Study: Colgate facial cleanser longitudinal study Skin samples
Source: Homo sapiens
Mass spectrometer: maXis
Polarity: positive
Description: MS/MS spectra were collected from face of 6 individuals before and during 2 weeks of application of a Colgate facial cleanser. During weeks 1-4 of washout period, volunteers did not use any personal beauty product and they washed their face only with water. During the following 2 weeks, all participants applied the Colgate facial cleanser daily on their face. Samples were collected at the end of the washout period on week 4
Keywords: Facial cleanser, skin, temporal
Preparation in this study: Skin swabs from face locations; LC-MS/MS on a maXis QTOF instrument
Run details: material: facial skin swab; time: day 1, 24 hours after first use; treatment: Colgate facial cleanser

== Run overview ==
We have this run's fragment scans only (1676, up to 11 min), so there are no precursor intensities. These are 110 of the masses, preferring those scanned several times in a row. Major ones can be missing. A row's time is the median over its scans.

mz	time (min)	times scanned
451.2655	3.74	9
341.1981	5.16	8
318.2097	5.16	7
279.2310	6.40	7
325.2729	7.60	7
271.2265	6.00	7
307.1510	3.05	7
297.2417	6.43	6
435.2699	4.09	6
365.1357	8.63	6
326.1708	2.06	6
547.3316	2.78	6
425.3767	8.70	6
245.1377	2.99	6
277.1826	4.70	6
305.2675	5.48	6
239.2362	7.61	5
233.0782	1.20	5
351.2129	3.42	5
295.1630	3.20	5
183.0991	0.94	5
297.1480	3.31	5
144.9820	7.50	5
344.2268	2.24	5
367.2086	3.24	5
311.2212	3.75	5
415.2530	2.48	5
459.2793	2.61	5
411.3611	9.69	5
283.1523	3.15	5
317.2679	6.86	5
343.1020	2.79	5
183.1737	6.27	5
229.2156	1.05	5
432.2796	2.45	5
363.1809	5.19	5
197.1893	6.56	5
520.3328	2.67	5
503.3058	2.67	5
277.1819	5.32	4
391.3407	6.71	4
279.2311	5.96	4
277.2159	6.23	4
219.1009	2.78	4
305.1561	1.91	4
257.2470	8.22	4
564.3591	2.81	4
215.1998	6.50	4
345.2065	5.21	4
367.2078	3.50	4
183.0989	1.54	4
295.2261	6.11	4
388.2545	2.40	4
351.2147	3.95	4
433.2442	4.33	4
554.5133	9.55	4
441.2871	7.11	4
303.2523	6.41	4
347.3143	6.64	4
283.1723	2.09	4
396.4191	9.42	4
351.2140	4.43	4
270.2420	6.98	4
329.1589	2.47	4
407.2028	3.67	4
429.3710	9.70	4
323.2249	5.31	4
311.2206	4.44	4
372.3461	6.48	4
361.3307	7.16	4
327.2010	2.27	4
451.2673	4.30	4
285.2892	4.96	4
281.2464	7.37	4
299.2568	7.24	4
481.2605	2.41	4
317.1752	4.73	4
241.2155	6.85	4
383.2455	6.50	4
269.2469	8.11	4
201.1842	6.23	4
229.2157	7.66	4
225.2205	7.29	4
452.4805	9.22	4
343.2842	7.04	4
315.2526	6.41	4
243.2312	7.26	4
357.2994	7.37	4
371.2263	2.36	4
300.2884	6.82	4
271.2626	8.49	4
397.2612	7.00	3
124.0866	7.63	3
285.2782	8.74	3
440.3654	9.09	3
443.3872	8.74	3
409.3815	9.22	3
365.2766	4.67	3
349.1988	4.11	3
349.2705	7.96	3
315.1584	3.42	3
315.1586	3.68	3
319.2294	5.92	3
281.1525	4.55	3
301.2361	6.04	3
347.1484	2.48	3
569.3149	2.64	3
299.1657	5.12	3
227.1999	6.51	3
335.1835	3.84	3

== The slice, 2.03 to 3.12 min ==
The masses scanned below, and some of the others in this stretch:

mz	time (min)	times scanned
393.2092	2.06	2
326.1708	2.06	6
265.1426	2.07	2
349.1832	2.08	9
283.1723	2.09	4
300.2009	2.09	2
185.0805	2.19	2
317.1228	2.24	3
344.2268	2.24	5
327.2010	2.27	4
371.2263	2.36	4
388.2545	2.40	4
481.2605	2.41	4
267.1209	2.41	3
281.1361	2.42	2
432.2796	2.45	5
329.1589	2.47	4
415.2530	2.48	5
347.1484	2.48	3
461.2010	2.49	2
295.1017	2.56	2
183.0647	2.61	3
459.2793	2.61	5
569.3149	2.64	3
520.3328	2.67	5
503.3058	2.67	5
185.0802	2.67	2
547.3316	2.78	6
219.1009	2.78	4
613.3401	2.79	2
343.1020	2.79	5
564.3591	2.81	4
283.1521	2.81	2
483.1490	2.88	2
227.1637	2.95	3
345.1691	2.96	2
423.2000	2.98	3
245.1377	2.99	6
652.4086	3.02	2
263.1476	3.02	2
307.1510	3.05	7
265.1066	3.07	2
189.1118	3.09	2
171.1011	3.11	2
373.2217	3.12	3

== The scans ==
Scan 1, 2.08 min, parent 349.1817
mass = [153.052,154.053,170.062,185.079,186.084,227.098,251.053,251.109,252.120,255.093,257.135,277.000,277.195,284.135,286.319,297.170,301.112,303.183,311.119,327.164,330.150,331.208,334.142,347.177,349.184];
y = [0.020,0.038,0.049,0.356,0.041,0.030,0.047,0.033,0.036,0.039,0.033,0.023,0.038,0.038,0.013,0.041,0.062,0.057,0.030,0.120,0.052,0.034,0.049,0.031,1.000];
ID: The ion is C14H30NaO8+. This ion alone may not settle the call.

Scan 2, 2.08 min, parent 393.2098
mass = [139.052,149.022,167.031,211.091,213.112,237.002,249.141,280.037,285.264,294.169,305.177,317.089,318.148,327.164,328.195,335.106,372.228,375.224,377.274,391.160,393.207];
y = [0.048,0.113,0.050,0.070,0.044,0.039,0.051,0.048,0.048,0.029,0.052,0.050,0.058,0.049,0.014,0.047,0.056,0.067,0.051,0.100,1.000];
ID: The ion is C16H34NaO9+. This ion alone may not settle the call.

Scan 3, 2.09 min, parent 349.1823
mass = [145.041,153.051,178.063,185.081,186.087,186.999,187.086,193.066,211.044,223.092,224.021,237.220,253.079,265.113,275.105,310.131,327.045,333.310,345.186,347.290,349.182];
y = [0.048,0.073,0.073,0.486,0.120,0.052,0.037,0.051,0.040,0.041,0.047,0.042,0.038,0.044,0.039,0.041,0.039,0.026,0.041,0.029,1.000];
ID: Likely heptaethylene glycol, OCCOCCOCCOCCOCCOCCOCCO (C14H30O8, [M+Na]+). Class: Organooxygen compounds. This ion alone may not settle the call.
Peak formulas, by exact mass:
m/z 349.182 C14H30NaO8+ precursor
m/z 185.081 C9H13O4+

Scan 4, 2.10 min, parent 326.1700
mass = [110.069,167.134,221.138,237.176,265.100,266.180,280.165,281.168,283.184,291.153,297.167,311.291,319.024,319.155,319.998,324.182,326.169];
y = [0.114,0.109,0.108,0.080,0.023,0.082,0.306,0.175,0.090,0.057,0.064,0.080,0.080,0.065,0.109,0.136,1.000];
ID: Best ion formula, uncertain: C15H24N3O5+. This scan alone may not settle the call.

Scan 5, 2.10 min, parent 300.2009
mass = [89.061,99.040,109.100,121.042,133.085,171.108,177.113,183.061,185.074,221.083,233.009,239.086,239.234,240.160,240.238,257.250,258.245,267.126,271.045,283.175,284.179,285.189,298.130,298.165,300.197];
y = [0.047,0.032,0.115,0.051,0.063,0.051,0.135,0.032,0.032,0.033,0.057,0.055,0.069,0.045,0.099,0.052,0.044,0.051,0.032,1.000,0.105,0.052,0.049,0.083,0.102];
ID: Best ion formula, uncertain: C12H30NO7+. This ion alone may not settle the call.
Peak formulas, by exact mass:
m/z 283.175 C12H27O7+
m/z 133.085 C6H13O3+
m/z 109.100 C8H13+
m/z 89.061 C4H9O2+

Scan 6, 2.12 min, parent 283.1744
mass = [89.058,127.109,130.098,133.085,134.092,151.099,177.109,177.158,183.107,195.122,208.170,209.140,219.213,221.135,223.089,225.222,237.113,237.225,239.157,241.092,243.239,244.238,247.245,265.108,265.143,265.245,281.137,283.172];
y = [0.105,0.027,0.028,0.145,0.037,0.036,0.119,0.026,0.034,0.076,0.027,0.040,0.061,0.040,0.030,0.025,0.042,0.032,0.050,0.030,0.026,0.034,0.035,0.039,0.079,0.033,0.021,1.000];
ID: [M+H]+ of C12H26O7; best candidate, uncertain: Hexaethylene glycol, OCCOCCOCCOCCOCCOCCO.

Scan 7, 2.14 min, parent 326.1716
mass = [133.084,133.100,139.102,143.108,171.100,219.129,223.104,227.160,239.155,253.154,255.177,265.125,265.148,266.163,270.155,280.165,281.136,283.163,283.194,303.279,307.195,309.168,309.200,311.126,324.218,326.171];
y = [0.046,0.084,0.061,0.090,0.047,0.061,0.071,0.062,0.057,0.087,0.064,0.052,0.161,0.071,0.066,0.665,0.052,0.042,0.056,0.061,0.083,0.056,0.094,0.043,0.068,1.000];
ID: Mass differences fit CH2O2 to 280.165. Fragments with one fitting formula: 143.108 C8H15O2+.

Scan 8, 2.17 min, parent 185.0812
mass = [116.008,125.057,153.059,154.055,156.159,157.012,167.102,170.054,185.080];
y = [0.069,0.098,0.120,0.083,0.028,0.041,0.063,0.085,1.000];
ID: Likely formula C9H12O4 ([M+H]+, ion C9H13O4+).

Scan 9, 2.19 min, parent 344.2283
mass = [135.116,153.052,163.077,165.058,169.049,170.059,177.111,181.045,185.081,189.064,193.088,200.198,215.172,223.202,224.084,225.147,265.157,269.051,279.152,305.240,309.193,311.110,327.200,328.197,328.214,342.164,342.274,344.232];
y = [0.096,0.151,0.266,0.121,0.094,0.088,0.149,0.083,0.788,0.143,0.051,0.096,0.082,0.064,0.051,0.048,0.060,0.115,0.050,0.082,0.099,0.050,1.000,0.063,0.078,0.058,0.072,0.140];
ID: [M+NH4]+ of C14H30O8; best candidate, uncertain: heptaethylene glycol, OCCOCCOCCOCCOCCOCCOCCO. This scan alone may not settle the call.
Peak formulas, by exact mass:
m/z 328.197 C13H30NO8+
m/z 327.200 C14H31O8+
m/z 225.147 C13H21O3+
m/z 185.081 C9H13O4+
m/z 177.111 C8H17O4+
m/z 169.049 C8H9O4+
m/z 135.116 C10H15+
Possible structures for C14H30O8 [M+NH4]+ (probability):
heptaethylene glycol, OCCOCCOCCOCCOCCOCCOCCO (56%)
none of these (44%)

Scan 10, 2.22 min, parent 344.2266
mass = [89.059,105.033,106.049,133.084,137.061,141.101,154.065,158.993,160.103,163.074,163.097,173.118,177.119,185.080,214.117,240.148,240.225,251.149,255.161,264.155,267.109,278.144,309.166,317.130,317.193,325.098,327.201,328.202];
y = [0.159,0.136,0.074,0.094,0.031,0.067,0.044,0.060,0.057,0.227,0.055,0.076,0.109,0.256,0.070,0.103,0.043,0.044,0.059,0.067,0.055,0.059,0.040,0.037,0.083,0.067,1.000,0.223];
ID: [M+NH4]+ of C14H30O8; best candidate, uncertain: heptaethylene glycol, OCCOCCOCCOCCOCCOCCOCCO. This scan alone may not settle the call.
Peak formulas, by exact mass:
m/z 327.201 C14H31O8+
m/z 251.149 C11H23O6+
m/z 185.080 C9H13O4+
m/z 173.118 C9H17O3+
m/z 163.097 C7H15O4+
m/z 163.074 C10H11O2+
m/z 105.033 C7H5O+
m/z 89.059 C4H9O2+
Possible structures for C14H30O8 [M+NH4]+ (probability):
heptaethylene glycol, OCCOCCOCCOCCOCCOCCOCCO (57%)
none of these (43%)

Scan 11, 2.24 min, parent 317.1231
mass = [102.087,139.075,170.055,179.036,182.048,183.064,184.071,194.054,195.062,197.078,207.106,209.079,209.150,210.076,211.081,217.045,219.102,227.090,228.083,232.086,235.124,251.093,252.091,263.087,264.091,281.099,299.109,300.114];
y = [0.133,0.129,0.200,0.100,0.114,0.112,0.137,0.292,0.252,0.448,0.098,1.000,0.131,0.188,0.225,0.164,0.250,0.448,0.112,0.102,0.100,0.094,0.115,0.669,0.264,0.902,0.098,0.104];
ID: The ion is C14H21O8+. This scan alone may not settle the call.

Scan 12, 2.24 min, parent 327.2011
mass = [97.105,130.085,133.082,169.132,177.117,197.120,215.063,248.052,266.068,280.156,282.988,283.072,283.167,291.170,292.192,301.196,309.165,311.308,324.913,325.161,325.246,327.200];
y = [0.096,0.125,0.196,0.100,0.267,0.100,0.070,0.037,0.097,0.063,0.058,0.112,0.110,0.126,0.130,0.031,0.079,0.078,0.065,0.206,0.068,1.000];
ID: Appears at about the same time as scan 9, and together they fit one molecule, C14H30O8, as [M+NH4]+ there and [M+H]+ here. So this ion is probably C14H31O8+.

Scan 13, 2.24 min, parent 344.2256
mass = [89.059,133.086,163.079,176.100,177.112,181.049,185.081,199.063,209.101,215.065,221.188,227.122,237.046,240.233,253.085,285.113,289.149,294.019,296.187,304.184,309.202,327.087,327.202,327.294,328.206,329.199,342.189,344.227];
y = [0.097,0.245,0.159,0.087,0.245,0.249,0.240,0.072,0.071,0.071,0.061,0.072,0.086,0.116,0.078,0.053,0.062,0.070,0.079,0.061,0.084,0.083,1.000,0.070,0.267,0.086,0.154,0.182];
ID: [M+NH4]+ of C14H30O8; best candidate, uncertain: heptaethylene glycol, OCCOCCOCCOCCOCCOCCOCCO. This scan alone may not settle the call.
Peak formulas, by exact mass:
m/z 344.227 C14H34NO8+ precursor
m/z 327.202 C14H31O8+
m/z 185.081 C9H13O4+
m/z 177.112 C8H17O4+
m/z 133.086 C6H13O3+
m/z 89.059 C4H9O2+
Possible structures for C14H30O8 [M+NH4]+ (probability):
heptaethylene glycol, OCCOCCOCCOCCOCCOCCOCCO (57%)
none of these (43%)

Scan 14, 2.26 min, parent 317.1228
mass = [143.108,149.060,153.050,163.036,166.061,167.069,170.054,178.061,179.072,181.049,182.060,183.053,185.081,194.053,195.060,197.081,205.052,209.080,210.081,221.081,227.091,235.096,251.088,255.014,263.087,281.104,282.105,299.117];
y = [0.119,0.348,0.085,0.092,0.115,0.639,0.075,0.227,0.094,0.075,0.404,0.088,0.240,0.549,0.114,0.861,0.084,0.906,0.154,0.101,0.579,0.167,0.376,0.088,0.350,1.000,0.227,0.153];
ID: Best ion formula, uncertain: C14H21O8+. Possibly formed in the source.
Peak formulas, by exact mass:
m/z 281.104 C14H17O6+
m/z 235.096 C13H15O4+
m/z 227.091 C11H15O5+
m/z 221.081 C12H13O4+
m/z 209.080 C11H13O4+
m/z 197.081 C10H13O4+
m/z 185.081 C9H13O4+
m/z 181.049 C9H9O4+
m/z 167.069 C9H11O3+
m/z 149.060 C9H9O2+

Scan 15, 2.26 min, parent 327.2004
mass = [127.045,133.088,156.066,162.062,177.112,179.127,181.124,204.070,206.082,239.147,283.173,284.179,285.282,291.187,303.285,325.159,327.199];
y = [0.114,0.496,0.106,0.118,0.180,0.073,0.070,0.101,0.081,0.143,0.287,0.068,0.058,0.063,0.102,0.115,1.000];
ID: Comes out with scan 9, and the two masses fit one molecule, C14H30O8, as [M+NH4]+ there and [M+H]+ here. That would make the ion C14H31O8+.

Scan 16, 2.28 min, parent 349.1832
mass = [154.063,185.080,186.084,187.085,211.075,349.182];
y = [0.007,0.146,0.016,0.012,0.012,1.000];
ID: Best structure, with high confidence: heptaethylene glycol, OCCOCCOCCOCCOCCOCCOCCO (C14H30O8, [M+Na]+). This ion alone may not settle the call.

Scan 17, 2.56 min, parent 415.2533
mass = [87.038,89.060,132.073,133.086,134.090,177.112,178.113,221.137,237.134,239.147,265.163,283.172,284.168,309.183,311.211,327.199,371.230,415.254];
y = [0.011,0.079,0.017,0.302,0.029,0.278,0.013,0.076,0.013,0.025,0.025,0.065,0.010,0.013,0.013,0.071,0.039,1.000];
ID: [M+H]+, C18H38O10, OCCOCCOCCOCCOCCOCCOCCOCCOCCO, Nonaethylene glycol [level 2]. Belongs to Organic oxygen compounds / Organooxygen compounds.
Peak formulas, by exact mass:
m/z 371.230 C16H35O9+
m/z 327.199 C14H31O8+ (*OCCOCCOCCOCCOCCOCCOCCO)
m/z 265.163 C12H25O6+ (*CCOCCOCCOCCOCCOCCO)
m/z 239.147 C10H23O6+ (*OCCOCCOCCOCCOCCO)
m/z 221.137 C10H21O5+ (*CCOCCOCCOCCOCCO)
m/z 177.112 C8H17O4+ (*CCOCCOCCOCCO)
m/z 133.086 C6H13O3+ (*CCOCCOCCO)
m/z 89.060 C4H9O2+ (*CCOCCO)

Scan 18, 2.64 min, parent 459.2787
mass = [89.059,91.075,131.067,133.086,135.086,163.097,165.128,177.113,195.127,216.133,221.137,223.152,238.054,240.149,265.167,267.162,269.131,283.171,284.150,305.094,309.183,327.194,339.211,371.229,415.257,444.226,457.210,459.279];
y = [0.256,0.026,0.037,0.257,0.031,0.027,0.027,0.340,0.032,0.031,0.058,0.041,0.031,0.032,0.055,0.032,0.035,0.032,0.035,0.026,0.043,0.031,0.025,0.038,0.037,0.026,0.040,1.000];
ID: The ion is C20H43O11+. Class: Organooxygen compounds. Possibly formed in the source.
Peak formulas, by exact mass:
m/z 459.279 C20H43O11+ precursor
m/z 371.229 C16H35O9+
m/z 223.152 C10H23O5+
m/z 221.137 C10H21O5+
m/z 177.113 C8H17O4+
m/z 165.128 C11H17O+
m/z 163.097 C7H15O4+
m/z 133.086 C6H13O3+
m/z 91.075 C4H11O2+
m/z 89.059 C4H9O2+

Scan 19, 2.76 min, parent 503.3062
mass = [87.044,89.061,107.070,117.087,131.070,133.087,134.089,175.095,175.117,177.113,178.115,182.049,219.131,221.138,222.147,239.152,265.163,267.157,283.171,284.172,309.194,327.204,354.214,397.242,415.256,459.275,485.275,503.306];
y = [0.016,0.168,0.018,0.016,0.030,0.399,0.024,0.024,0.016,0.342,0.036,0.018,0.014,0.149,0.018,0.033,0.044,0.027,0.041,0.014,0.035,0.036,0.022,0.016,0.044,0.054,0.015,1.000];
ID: Tentative: undecaethylene glycol (C22H46O12, [M+H]+), OCCOCCOCCOCCOCCOCCOCCOCCOCCOCCOCCO, or a close isomer. Class: Organic oxygen compounds > Organooxygen compounds.
Peak formulas, by exact mass:
m/z 503.306 C22H47O12+ precursor
m/z 265.163 C12H25O6+
m/z 221.138 C10H21O5+
m/z 177.113 C8H17O4+
m/z 133.087 C6H13O3+
m/z 131.070 C6H11O3+
m/z 107.070 C4H11O3+
m/z 89.061 C4H9O2+
m/z 87.044 C4H7O2+

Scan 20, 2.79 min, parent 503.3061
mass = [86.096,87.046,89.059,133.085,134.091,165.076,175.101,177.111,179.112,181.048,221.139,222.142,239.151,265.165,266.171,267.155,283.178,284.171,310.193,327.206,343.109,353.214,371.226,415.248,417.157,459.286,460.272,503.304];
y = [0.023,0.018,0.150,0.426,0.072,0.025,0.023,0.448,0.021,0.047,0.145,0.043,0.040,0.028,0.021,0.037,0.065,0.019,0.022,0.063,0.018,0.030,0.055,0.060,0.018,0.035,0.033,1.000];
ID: Best structure, with high confidence: undecaethylene glycol, OCCOCCOCCOCCOCCOCCOCCOCCOCCOCCOCCO (C22H46O12, [M+H]+). Class: Organooxygen compounds.
Peak formulas, by exact mass:
m/z 503.304 C22H47O12+ precursor
m/z 371.226 C16H35O9+ (*OCCOCCOCCOCCOCCOCCOCCOCCO)
m/z 353.214 C16H33O8+ (*CCOCCOCCOCCOCCOCCOCCOCCO)
m/z 265.165 C12H25O6+ (*CCOCCOCCOCCOCCOCCO)
m/z 221.139 C10H21O5+ (*CCOCCOCCOCCOCCO)
m/z 177.111 C8H17O4+ (*CCOCCOCCOCCO)
m/z 165.076 C6H13O5+
m/z 133.085 C6H13O3+ (*CCOCCOCCO)
m/z 89.059 C4H9O2+ (*CCOCCO)
Possible structures for C22H46O12 [M+H]+ (probability):
undecaethylene glycol, OCCOCCOCCOCCOCCOCCOCCOCCOCCOCCOCCO (91%)
none of these (9%)

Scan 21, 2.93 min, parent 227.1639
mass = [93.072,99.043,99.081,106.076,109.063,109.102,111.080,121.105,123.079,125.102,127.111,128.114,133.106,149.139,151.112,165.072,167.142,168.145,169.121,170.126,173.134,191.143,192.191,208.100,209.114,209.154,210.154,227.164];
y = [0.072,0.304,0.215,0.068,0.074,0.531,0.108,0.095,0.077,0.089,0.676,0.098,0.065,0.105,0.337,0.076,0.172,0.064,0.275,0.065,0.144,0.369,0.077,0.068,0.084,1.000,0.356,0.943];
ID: The ion is C13H23O3+.
Peak formulas, by exact mass:
m/z 227.164 C13H23O3+ precursor
m/z 209.154 C13H21O2+
m/z 191.143 C13H19O+
m/z 169.121 C10H17O2+
m/z 167.142 C11H19O+
m/z 151.112 C10H15O+
m/z 127.111 C8H15O+
m/z 123.079 C8H11O+
m/z 111.080 C7H11O+
m/z 109.102 C8H13+
m/z 109.063 C7H9O+
m/z 99.081 C6H11O+

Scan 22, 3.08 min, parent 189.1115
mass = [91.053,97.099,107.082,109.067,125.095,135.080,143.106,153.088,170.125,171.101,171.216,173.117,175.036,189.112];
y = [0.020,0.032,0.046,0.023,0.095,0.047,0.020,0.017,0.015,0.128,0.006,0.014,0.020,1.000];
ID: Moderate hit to Azelaic acid, C(=O)(O)CCCCCCCC(=O)O; C9H16O4 as [M+H]+. The formula is firmer than the structure. Shorthand FA 9:1;O2. Class: Lipids and lipid-like molecules / Fatty Acyls.
Peak formulas, by exact mass:
m/z 189.112 C9H17O4+ precursor
m/z 171.101 C9H15O3+
m/z 143.106 C8H15O2+
m/z 135.080 C9H11O+
m/z 125.095 C8H13O+

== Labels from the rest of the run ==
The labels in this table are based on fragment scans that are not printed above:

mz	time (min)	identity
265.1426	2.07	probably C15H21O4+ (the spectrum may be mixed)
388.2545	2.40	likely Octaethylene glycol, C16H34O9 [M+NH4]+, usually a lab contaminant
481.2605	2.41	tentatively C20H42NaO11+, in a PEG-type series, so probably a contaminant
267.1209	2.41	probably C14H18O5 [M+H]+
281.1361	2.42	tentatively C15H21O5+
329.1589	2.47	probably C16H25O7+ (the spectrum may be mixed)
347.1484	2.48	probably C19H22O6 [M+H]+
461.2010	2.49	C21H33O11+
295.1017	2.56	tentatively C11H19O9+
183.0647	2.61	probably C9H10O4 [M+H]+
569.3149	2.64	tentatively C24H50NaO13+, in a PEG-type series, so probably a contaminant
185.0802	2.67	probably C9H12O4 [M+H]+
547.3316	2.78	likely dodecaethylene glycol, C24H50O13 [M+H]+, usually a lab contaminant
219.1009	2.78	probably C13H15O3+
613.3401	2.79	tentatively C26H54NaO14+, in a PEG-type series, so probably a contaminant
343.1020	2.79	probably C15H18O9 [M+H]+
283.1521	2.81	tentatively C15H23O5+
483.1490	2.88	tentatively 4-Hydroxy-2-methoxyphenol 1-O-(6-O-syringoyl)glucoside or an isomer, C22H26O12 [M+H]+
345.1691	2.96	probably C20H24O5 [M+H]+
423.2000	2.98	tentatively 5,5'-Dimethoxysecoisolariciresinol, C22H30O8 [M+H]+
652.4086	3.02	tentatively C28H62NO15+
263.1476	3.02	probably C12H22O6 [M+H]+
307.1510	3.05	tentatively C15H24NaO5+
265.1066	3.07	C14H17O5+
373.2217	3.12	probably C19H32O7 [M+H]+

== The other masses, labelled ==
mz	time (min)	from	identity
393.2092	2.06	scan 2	probably C16H34NaO9+, in a PEG-type series, so probably a contaminant
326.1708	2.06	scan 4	tentatively C15H24N3O5+
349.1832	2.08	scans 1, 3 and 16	likely heptaethylene glycol, C14H30O8 [M+Na]+, usually a lab contaminant
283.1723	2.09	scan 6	tentatively Hexaethylene glycol, C12H26O7 [M+H]+, usually a lab contaminant
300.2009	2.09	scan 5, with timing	probably [M+NH4]+ of the molecule that gives 283.1723 (tentatively Hexaethylene glycol), usually a lab contaminant
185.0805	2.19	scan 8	probably C9H12O4 [M+H]+
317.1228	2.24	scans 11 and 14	probably C14H21O8+
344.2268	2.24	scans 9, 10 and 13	tentatively heptaethylene glycol, C14H30O8 [M+NH4]+, usually a lab contaminant
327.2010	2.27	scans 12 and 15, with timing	probably [M+H]+ of the molecule that gives 344.2268 (tentatively heptaethylene glycol), usually a lab contaminant
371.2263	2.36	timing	probably [M+H]+ of the molecule that gives 388.2545 (likely Octaethylene glycol), usually a lab contaminant
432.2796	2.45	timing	probably [M+NH4]+ of the molecule that gives 415.2530 (putatively Nonaethylene glycol), usually a lab contaminant
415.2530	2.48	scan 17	putatively Nonaethylene glycol, C18H38O10 [M+H]+, usually a lab contaminant
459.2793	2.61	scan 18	C20H43O11+, in a PEG-type series, so probably a contaminant
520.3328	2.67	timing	probably [M+NH4]+ of the molecule that gives 503.3058 (undecaethylene glycol), usually a lab contaminant
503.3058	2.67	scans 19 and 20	undecaethylene glycol, C22H46O12 [M+H]+, usually a lab contaminant
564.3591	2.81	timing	probably [M+NH4]+ of the molecule that gives 547.3316 (likely dodecaethylene glycol), usually a lab contaminant
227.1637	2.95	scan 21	C13H23O3+
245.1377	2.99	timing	probably [M+H-H2O]+ of the molecule that gives 263.1476 (C12H22O6)
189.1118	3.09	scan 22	tentatively Azelaic acid or an isomer, C9H16O4 [M+H]+
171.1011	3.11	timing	probably [M+H-H2O]+ of the molecule that gives 189.1118 (tentatively Azelaic acid or an isomer)

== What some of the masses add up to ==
- At 2.09 min, 2 masses probably come from one molecule, tentatively Hexaethylene glycol (C12H26O7), usually a lab contaminant: 283.1723 [M+H]+ and 300.2009 [M+NH4]+.
- At 2.24 min, 2 masses probably come from one molecule, tentatively heptaethylene glycol (C14H30O8), usually a lab contaminant: 344.2268 [M+NH4]+ and 327.2010 [M+H]+.
- At 2.40 min, 2 masses probably come from one molecule, likely Octaethylene glycol (C16H34O9), usually a lab contaminant: 388.2545 [M+NH4]+ and 371.2263 [M+H]+.
- At 2.48 min, 2 masses probably come from one molecule, putatively Nonaethylene glycol (C18H38O10), usually a lab contaminant: 415.2530 [M+H]+ and 432.2796 [M+NH4]+.
- At 2.67 min, 2 masses probably come from one molecule, undecaethylene glycol (C22H46O12), usually a lab contaminant: 503.3058 [M+H]+ and 520.3328 [M+NH4]+.
- At 2.78 min, 2 masses probably come from one molecule, likely dodecaethylene glycol (C24H50O13), usually a lab contaminant: 547.3316 [M+H]+ and 564.3591 [M+NH4]+.
- At 3.02 min, 2 masses probably come from one molecule, C12H22O6: 263.1476 [M+H]+ and 245.1377 [M+H-H2O]+.
- At 3.09 min, 2 masses probably come from one molecule, tentatively Azelaic acid or an isomer (C9H16O4): 189.1118 [M+H]+ and 171.1011 [M+H-H2O]+.